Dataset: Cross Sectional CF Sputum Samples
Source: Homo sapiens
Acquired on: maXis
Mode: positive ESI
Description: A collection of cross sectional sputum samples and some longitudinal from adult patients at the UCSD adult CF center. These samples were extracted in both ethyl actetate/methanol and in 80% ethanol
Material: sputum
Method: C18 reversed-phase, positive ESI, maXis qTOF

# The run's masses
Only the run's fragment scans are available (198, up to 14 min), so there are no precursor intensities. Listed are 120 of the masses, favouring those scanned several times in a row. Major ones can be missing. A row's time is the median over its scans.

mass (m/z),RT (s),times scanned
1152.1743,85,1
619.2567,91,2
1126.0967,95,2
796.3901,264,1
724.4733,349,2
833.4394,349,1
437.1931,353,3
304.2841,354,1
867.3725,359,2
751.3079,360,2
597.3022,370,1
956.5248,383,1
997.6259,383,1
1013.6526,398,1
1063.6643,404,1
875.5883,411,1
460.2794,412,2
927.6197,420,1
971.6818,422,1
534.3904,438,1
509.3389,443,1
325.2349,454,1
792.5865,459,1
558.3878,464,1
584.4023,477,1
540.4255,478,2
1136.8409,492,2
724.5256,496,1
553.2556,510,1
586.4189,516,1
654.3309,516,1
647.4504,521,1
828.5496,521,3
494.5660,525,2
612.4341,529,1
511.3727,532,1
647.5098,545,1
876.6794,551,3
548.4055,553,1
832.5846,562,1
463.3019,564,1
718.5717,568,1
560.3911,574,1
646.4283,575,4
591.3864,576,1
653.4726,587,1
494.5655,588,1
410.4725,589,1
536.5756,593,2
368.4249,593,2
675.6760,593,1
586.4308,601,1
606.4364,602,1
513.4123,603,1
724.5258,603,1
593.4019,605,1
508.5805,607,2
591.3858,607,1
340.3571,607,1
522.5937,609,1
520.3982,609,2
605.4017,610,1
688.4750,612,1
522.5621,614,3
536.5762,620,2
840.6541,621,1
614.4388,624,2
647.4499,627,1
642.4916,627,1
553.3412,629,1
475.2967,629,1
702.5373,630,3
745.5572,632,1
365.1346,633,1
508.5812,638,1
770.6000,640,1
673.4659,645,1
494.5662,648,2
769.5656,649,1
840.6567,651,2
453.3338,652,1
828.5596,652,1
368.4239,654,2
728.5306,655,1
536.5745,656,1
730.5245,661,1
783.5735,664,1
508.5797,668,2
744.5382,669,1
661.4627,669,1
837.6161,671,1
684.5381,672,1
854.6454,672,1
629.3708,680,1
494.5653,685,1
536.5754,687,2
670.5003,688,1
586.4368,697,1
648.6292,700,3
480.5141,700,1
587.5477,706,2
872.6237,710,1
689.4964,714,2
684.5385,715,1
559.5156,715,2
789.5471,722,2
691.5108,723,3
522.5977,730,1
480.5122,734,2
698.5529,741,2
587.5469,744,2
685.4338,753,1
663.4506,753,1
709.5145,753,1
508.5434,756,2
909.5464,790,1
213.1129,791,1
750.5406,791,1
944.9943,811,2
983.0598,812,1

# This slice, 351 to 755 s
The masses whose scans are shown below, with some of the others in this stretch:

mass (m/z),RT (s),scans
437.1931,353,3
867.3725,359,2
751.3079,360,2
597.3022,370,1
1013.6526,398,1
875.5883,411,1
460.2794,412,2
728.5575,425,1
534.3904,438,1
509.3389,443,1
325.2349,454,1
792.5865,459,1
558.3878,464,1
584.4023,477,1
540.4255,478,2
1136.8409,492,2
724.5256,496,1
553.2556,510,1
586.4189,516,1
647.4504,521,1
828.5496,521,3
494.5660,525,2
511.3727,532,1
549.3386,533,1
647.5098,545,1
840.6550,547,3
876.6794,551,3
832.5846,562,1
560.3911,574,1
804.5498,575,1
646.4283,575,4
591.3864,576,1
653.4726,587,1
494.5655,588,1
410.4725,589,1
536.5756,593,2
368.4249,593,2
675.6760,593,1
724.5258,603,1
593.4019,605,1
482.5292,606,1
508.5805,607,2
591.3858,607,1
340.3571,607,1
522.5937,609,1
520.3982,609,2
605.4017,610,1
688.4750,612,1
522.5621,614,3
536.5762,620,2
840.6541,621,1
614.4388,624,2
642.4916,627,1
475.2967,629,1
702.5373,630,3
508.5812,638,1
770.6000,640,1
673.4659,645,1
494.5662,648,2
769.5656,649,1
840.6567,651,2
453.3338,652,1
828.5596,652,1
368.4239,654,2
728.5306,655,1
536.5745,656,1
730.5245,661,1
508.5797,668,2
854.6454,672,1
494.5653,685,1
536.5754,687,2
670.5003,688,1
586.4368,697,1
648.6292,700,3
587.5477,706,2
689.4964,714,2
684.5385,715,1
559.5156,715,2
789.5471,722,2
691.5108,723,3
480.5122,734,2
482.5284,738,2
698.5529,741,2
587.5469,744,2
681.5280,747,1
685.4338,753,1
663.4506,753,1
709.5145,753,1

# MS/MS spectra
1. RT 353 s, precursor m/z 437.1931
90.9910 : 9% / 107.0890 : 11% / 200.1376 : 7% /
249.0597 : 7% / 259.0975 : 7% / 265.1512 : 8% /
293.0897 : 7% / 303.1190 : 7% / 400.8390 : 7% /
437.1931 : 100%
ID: Tentative composition C24H30NaO6+. This scan alone may not settle the call.

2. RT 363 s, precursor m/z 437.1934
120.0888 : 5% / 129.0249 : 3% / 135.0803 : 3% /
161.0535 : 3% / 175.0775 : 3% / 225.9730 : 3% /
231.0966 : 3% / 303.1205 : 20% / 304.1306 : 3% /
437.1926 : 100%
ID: Tentative composition C24H30NaO6+.

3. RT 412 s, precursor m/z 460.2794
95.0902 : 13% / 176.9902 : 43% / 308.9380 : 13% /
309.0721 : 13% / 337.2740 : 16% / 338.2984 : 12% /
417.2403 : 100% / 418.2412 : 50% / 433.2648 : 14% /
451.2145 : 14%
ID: Ion formula C21H44NNaO6P+; adduct and structure open. This scan alone may not settle the call.

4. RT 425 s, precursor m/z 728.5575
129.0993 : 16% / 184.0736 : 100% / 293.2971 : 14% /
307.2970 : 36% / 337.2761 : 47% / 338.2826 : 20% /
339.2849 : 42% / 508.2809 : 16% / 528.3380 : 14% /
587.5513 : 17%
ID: Tentative composition C41H79NO7P+. Likely class: Glycerophospholipids.
Peak assignments: 184.0736: C5H15NO4P+ | 587.5513: C36H76O3P+

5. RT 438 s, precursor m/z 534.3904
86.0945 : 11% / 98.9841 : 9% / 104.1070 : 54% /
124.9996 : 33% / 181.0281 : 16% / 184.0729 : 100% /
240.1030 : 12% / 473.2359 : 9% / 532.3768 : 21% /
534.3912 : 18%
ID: Probably LPC O-20:2, C28H56NO6P, as [M+H]+.
Peak assignments: 98.9841: H4O4P+ | 104.1070: C5H14NO+ | 124.9996: C2H6O4P+ | 184.0729: C5H15NO4P+ | 534.3912: C28H57NO6P+ precursor

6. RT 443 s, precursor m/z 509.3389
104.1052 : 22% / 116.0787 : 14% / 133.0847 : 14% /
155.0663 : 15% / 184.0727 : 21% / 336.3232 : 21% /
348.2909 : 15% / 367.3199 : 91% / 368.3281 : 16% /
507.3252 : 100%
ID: Formula: undetermined. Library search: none.

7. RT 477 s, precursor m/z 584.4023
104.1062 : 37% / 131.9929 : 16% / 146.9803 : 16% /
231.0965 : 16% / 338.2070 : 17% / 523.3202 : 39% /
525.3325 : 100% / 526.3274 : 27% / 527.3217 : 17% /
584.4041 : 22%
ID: Tentative composition C30H60NNaO6P+. This scan alone may not settle the call.

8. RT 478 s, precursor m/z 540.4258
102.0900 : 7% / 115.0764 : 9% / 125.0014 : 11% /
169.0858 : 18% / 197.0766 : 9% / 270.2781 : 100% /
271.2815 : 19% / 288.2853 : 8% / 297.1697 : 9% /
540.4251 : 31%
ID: Tentative composition C31H58NO6+.
Peak assignments: 115.0764: C6H11O2+ | 169.0858: C9H13O3+ | 270.2781: C17H36NO+ | 297.1697: C16H25O5+ | 540.4251: C31H58NO6+ precursor

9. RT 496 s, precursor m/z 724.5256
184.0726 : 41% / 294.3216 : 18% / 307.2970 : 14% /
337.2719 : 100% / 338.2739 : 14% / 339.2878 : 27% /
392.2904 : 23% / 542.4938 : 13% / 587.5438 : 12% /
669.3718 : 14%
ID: Probably PE O-36:5, C41H74NO7P, as [M+H]+.
Peak assignments: 184.0726: C5H15NO4P+ | 337.2719: C21H37O3+ | 339.2878: C21H39O3+ | 392.2904: C20H43NO4P+ | 542.4938: C36H64NO2+ | 587.5438: C39H71O3+

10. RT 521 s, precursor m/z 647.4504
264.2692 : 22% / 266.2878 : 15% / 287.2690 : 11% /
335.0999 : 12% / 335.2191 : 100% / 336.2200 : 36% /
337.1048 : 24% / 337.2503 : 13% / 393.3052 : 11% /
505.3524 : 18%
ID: Ion formula C36H64NaO8+; adduct and structure open. This scan alone may not settle the call.

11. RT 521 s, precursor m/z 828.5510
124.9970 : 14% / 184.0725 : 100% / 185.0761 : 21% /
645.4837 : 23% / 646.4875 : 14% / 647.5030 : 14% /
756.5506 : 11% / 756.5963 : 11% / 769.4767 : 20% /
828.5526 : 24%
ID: Ion C48H79NO8P+, likely [M+H]+ of C48H78NO8P; structure open. Likely class: Glycerophospholipids.
Peak assignments: 184.0725: C5H15NO4P+ | 769.4767: C45H70O8P+ | 828.5526: C48H79NO8P+ precursor

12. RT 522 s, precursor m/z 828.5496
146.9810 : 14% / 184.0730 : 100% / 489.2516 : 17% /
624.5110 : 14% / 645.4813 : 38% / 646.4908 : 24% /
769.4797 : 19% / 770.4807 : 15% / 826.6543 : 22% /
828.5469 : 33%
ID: Tentatively the lipid PC 40:9 (C48H78NO8P, [M+H]+). This scan alone may not settle the call.
Peak assignments: 184.0730: C5H15NO4P+ | 769.4797: C45H70O8P+ | 770.4807: C44H69NO8P+ | 828.5469: C48H79NO8P+ precursor

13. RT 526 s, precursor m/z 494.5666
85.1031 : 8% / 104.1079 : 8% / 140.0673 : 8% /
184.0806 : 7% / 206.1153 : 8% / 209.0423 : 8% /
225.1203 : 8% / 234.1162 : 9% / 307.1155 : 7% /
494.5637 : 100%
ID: Tentative composition C34H72N+. This scan alone may not settle the call.

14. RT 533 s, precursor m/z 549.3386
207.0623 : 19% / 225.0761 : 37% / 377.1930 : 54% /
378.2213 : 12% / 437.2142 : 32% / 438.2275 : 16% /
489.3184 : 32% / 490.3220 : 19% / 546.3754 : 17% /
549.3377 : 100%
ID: Neutral losses: C2H4O2 to 489.3184. Formula: undetermined. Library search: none.

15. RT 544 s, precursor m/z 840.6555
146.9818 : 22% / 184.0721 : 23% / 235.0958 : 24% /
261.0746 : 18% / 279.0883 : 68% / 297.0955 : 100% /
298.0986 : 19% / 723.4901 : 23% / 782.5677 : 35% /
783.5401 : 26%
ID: Tentative composition C47H91N3O7P+. This ion alone may not settle the call.

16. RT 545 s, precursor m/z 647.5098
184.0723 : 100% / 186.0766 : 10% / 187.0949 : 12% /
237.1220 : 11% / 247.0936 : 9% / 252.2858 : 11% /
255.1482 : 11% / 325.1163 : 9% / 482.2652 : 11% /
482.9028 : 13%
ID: SM 30:1;O2, C35H71N2O6P, [M+H]+; sphingomyelin by its class-specific fragments. Only the total of carbons and double bonds is known.
Peak assignments: 184.0723: C5H15NO4P+ | 237.1220: C12H17N2O3+

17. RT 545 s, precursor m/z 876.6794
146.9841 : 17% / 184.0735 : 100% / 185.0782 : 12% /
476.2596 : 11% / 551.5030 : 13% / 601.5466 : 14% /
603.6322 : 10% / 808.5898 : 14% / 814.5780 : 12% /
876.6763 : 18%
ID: Tentatively the lipid PC O-44:6 (C52H94NO7P, [M+H]+). This scan alone may not settle the call.
Peak assignments: 146.9841: C4H4O4P+ | 184.0735: C5H15NO4P+ | 551.5030: C35H67O4+ | 876.6763: C52H95NO7P+ precursor

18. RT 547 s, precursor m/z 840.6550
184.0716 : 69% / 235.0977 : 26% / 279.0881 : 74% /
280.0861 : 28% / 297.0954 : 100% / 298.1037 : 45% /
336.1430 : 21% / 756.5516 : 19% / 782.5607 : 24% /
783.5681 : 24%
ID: Tentative composition C47H91N3O7P+. This ion alone may not settle the call.

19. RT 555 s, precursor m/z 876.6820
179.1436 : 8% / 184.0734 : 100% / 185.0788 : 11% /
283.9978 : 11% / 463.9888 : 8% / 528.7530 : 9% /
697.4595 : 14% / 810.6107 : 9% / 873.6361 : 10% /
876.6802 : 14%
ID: [M+H]+ of PC O-44:6, C52H94NO7P (rule-based lipid annotation).
Peak assignments: 179.1436: C12H19O+ | 184.0734: C5H15NO4P+ | 810.6107: C50H85NO5P+ | 876.6802: C52H95NO7P+ precursor

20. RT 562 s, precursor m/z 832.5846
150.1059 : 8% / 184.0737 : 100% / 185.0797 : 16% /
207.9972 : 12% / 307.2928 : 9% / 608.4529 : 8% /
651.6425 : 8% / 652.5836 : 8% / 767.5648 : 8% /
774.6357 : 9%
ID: PC 40:7, C48H82NO8P, [M+H]+; phosphatidylcholine by its class-specific fragments. Only the total of carbons and double bonds is known.
Peak assignments: 184.0737: C5H15NO4P+ | 651.6425: C46H83O+

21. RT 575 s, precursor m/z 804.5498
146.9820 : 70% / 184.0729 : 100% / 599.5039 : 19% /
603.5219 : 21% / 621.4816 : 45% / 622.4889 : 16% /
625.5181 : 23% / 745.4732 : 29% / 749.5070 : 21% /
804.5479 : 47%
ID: Ion formula C44H80NNaO8P+; adduct and structure open. Likely class: Glycerophospholipids.
Peak assignments: 146.9820: C2H5NaO4P+ | 745.4732: C41H71NaO8P+ | 804.5479: C44H80NNaO8P+ precursor

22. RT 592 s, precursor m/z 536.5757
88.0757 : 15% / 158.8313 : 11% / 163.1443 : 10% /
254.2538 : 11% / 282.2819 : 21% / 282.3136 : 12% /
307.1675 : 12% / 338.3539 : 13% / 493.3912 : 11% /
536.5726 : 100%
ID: Tentative composition C36H74NO+.

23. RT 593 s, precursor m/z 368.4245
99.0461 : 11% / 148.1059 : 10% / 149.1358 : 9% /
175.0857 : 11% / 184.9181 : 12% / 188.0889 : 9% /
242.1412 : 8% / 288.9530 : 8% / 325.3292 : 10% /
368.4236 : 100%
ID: Tentative composition C25H54N+. This scan alone may not settle the call.

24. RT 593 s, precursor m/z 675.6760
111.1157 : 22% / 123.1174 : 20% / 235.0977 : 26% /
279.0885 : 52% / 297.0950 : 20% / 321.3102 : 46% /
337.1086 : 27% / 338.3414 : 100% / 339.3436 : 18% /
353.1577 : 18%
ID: The ion at 338.3414 would be the monomer if this is a proton-bound dimer. Fragments with one fitting formula: 123.1174 C9H15+, 111.1157 C8H15+. Formula: undetermined. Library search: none.

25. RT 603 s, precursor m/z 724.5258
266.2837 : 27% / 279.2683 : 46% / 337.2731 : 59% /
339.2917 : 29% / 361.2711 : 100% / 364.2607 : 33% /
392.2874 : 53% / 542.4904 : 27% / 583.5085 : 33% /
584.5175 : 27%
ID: Ion formula C41H75NO7P+; adduct and structure open. Likely class: Glycerophospholipids.
Peak assignments: 266.2837: C18H36N+ | 279.2683: C19H35O+ | 337.2731: C21H37O3+ | 339.2917: C24H37N+• | 361.2711: C23H37O3+ | 364.2607: C18H39NO4P+ | 583.5085: C39H67O3+ | 584.5175: C35H71NO3P+

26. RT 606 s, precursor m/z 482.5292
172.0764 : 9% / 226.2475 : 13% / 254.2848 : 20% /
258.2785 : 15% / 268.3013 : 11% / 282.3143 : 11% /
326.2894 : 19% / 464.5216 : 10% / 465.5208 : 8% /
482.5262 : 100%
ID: Formula: undetermined. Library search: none.

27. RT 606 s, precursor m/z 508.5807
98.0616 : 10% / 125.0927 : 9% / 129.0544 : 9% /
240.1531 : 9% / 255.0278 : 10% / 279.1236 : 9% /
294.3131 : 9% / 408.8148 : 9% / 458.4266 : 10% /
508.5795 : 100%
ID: Tentative composition C35H74N+. This scan alone may not settle the call.

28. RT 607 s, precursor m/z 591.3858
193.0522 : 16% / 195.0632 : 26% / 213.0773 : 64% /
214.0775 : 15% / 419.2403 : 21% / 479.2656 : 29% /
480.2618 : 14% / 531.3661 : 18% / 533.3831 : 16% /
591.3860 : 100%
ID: Neutral losses: C2H4O2 to 531.3661. Formula: undetermined. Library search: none.

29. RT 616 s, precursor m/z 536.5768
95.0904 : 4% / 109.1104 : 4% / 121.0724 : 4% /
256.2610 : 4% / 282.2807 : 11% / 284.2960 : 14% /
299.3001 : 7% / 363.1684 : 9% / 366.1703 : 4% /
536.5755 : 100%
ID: Tentative composition C36H74NO+.

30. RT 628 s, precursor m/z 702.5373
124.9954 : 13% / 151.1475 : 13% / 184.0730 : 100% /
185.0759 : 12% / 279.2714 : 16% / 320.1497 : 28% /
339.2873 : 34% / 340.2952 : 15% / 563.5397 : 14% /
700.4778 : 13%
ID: Tentative composition C39H77NO7P+. This scan alone may not settle the call.
Peak assignments: 151.1475: C11H19+ | 184.0730: C5H15NO4P+ | 339.2873: C21H39O3+ | 563.5397: C37H71O3+

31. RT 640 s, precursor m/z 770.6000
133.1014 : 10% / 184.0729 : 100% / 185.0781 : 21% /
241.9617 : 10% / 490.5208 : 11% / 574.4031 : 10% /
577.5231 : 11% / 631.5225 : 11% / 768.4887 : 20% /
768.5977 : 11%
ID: Ion C44H85NO7P+, likely [M+H]+ of C44H84NO7P; structure open. This scan alone may not settle the call.
Peak assignments: 133.1014: C10H13+ | 184.0729: C5H15NO4P+

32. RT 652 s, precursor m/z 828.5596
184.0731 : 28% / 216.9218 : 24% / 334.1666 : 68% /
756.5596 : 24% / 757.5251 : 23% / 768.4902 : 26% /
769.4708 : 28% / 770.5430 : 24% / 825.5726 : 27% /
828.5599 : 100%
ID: Formula: undetermined. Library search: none.

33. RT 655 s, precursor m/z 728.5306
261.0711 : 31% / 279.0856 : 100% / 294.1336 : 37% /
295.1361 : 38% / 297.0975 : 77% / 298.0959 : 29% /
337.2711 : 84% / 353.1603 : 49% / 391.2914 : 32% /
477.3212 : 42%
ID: Formula: undetermined. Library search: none.

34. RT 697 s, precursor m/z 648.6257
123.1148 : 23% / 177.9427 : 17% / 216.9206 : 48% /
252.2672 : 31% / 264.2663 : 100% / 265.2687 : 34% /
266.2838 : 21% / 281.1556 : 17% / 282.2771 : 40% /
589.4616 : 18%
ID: Cer 18:1;O2/24:1, C42H81NO3, [M+H]+; ceramide by its class-specific fragments.
Peak assignments: 252.2672: C17H34N+ | 266.2838: C18H36N+ | 282.2771: C18H36NO+

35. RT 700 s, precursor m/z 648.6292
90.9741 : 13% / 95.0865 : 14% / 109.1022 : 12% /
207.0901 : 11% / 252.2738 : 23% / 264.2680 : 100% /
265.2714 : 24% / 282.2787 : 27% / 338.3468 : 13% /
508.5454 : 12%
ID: The fragments point to ceramide: Cer 18:1;O2/24:1, C42H81NO3, [M+H]+. Double-bond positions are not determined.
Peak assignments: 95.0865: C7H11+ | 109.1022: C8H13+ | 264.2680: C18H34N+ | 282.2787: C18H36NO+ | 508.5454: C34H70NO+

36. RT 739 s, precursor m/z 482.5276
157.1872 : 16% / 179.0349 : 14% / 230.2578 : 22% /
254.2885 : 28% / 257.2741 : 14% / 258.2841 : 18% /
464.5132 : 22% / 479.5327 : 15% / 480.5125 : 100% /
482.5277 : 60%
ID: Tentative formulas, best first: C32H68NO+ 0.10. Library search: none.

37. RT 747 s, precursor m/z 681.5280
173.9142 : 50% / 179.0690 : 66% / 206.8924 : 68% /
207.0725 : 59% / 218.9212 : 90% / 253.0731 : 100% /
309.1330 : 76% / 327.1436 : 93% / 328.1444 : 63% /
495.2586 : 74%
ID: Tentative composition C40H73O8+. This ion alone may not settle the call. Much of the strong signal is not assigned to this ion.

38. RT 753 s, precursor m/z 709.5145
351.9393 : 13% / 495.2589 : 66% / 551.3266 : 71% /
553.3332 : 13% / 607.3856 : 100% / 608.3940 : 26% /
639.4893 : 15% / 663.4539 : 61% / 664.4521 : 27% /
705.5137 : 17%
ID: Formula: undetermined. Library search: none.

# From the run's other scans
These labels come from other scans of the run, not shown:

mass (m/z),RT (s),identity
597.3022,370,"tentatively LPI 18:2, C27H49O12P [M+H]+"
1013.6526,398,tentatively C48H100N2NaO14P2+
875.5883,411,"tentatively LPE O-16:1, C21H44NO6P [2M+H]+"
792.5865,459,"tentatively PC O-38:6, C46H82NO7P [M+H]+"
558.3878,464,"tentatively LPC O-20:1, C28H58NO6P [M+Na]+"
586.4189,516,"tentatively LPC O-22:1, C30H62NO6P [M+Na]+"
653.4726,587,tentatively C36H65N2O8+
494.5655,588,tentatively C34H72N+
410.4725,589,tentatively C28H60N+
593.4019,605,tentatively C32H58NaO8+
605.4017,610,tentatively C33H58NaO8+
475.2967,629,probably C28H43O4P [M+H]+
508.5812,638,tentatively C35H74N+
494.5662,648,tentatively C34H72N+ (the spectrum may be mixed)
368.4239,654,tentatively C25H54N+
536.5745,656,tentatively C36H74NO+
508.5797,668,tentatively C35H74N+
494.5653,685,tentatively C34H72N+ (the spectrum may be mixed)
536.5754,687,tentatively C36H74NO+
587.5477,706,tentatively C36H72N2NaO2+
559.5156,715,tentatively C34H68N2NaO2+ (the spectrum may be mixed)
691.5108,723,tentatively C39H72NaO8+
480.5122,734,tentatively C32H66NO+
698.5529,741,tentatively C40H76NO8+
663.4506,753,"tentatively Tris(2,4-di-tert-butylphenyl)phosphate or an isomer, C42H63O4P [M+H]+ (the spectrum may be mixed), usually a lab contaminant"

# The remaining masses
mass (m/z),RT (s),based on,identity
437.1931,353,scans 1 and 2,tentatively C24H30NaO6+
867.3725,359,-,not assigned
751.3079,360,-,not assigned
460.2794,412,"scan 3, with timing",probably [M+Na]+ of the molecule that gives 875.5883 (tentatively LPE O-16:1)
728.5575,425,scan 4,tentatively C41H79NO7P+
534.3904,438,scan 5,"likely LPC O-20:2, C28H56NO6P [M+H]+"
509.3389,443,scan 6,not assigned
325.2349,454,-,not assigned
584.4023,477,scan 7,tentatively C30H60NNaO6P+
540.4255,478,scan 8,tentatively C31H58NO6+
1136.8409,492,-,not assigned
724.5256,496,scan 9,"likely PE O-36:5, C41H74NO7P [M+H]+"
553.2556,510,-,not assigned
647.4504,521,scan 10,probably C36H64NaO8+
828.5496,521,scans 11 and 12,"tentatively PC 40:9, C48H78NO8P [M+H]+"
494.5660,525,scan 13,tentatively C34H72N+
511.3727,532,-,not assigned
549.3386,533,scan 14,not assigned
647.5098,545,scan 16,"SM 30:1;O2, C35H71N2O6P [M+H]+"
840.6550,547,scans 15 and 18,tentatively C47H91N3O7P+
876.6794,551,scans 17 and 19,"PC O-44:6, C52H94NO7P [M+H]+"
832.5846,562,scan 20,"PC 40:7, C48H82NO8P [M+H]+"
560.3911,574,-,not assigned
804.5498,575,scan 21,C44H80NNaO8P+
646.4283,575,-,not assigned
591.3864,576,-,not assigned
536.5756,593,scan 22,tentatively C36H74NO+
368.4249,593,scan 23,tentatively C25H54N+
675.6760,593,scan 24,not assigned
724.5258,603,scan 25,C41H75NO7P+
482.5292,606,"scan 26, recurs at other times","not assigned (perhaps background, or a peak's tail)"
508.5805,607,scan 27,tentatively C35H74N+
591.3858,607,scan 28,not assigned
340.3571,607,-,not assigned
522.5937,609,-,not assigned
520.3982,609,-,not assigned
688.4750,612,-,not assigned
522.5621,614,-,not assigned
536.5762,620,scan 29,tentatively C36H74NO+
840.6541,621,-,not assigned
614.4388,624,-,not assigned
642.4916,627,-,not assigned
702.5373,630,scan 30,tentatively C39H77NO7P+
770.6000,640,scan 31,probably C44H84NO7P [M+H]+
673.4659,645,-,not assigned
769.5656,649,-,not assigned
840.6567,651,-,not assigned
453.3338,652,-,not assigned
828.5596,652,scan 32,not assigned
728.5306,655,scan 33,not assigned
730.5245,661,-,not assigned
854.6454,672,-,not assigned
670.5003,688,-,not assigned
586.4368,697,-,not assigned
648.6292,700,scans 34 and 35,"Cer 18:1;O2/24:1, C42H81NO3 [M+H]+"
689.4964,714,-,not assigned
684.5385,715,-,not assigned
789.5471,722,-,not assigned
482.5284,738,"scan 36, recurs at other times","not assigned (perhaps background, or a peak's tail)"
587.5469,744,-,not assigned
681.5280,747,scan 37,tentatively C40H73O8+ (the spectrum may be mixed)
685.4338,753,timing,"probably [M+Na]+ of the molecule that gives 663.4506 (tentatively Tris(2,4-di-tert-butylphenyl)phosphate or an isomer), usually a lab contaminant"
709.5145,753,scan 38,not assigned

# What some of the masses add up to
- At 411 s, 2 masses probably come from one molecule, tentatively LPE O-16:1 (C21H44NO6P): 875.5883 [2M+H]+ and 460.2794 [M+Na]+.
- At 753 s, 2 masses probably come from one molecule, tentatively Tris(2,4-di-tert-butylphenyl)phosphate or an isomer (C42H63O4P), usually a lab contaminant: 663.4506 [M+H]+ and 685.4338 [M+Na]+.